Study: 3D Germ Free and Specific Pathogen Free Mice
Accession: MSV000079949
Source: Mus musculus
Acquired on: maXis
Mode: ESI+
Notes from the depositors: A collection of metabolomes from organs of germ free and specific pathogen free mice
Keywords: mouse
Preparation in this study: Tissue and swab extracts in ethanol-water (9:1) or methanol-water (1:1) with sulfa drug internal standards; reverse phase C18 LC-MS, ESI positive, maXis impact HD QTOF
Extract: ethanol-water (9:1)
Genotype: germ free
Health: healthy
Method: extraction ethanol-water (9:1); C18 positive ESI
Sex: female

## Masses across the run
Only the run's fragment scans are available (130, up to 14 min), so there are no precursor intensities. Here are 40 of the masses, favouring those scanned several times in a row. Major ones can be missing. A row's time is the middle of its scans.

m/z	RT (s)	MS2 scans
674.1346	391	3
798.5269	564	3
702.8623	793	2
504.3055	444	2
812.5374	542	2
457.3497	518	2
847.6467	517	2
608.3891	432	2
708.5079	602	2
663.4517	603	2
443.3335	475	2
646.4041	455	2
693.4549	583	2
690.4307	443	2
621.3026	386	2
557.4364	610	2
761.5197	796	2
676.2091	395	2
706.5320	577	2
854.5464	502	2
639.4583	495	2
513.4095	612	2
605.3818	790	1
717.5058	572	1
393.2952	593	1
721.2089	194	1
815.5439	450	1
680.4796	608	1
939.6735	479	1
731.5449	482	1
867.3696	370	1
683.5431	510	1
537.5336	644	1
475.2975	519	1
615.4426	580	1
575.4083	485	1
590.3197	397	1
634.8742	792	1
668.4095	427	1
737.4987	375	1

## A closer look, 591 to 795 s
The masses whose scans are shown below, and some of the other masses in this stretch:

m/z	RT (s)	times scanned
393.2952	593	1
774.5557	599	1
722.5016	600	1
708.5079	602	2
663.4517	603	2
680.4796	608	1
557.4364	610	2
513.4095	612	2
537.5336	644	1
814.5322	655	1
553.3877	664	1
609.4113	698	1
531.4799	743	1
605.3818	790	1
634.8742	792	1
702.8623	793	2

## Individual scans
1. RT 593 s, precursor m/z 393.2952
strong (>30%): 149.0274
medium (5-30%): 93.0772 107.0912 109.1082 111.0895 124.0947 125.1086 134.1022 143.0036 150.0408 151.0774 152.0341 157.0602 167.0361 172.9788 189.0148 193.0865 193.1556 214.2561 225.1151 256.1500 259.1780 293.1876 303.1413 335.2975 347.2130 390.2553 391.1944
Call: Ion formula C22H42NaO4+; adduct and structure open. A better scan would help confirm this. Some main peaks are unassigned, so the spectrum may be mixed.

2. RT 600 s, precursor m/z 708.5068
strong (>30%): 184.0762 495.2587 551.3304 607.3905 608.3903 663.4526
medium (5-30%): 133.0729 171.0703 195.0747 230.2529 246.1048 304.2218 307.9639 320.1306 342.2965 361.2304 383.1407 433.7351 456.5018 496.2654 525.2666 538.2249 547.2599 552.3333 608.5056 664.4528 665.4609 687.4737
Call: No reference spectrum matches. Formula: undetermined. Neutral losses: C2H7N to 663.4526.

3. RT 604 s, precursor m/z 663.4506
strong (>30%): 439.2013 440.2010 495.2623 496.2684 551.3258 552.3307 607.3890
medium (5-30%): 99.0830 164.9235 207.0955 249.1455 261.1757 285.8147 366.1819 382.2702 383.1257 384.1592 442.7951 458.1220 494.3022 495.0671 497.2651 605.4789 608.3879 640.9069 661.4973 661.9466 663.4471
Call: Ion formula C42H64O4P+; adduct and structure open. A better scan would help confirm this.

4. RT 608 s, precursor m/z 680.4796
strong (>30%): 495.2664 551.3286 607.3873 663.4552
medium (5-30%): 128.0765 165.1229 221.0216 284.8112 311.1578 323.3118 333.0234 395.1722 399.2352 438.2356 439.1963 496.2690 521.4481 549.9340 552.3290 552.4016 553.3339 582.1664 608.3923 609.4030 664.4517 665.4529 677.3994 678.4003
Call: Tentative composition C42H67NO4P+. Likely class: Organic phosphoric acids and derivatives.
Peaks:
- 495.2664 C30H40O4P+ loss of C12H27N
- 551.3286 C34H48O4P+ loss of C8H19N
- 607.3873 C38H56O4P+ loss of C4H11N
- 609.4030 C38H58O4P+ loss of C4H9N
- 663.4552 C42H64O4P+ loss of NH3
- 664.4517 C41H63NO4P+ loss of CH4
- 665.4529 C41H64NO4P+•

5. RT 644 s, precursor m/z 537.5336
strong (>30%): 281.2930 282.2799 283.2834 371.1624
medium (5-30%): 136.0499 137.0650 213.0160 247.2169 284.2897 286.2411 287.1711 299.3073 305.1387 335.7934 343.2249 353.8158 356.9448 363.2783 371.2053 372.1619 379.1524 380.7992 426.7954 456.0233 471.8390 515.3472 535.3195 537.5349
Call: Tentative composition C34H69N2O2+. Some main peaks are unassigned, so the spectrum may be mixed.

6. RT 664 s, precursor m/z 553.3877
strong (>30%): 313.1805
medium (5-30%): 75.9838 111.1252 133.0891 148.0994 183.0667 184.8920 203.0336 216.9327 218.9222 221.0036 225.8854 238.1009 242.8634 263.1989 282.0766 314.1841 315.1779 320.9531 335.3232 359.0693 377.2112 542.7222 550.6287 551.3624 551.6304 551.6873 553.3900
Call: [M+Na]+ of C33H54O5; a weak lead is vitamin e succinate, Cc1c(C)c2c(c(C)c1OC(=O)CCC(=O)O)CCC(C)(CCCC(C)CCCC(C)CCCC(C)C)O2 or something close to it. A better scan would help confirm this.
Peaks:
- 203.0336 C11H7O4+
- 313.1805 C20H25O3+
- 553.3900 C33H54NaO5+ precursor

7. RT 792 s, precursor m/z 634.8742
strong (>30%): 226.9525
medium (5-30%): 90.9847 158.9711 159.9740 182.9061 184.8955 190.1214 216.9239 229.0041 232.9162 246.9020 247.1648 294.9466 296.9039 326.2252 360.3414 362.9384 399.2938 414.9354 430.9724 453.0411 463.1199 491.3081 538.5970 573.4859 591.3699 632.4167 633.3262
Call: Reads as salt cluster ion. A better scan would help confirm this.

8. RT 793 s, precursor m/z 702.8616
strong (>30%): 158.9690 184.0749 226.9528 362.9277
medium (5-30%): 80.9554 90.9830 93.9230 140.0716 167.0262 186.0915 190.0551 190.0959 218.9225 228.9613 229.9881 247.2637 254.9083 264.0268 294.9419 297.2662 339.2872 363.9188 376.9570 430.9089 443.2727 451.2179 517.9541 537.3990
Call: Reads as salt cluster ion. A better scan would help confirm this.

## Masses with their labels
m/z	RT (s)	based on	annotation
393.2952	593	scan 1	probably C22H42NaO4+ (the spectrum may be mixed)
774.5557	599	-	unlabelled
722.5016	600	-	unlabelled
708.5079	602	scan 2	unlabelled
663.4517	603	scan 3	probably C42H64O4P+
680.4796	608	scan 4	tentatively C42H67NO4P+
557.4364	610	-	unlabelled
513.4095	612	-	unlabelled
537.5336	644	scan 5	tentatively C34H69N2O2+ (the spectrum may be mixed)
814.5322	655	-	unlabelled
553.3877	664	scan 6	tentatively vitamin e succinate or an isomer, C33H54O5 [M+Na]+
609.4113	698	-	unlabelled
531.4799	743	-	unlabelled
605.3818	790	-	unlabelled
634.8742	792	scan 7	probably a salt cluster ion
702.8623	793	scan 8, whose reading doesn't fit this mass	unlabelled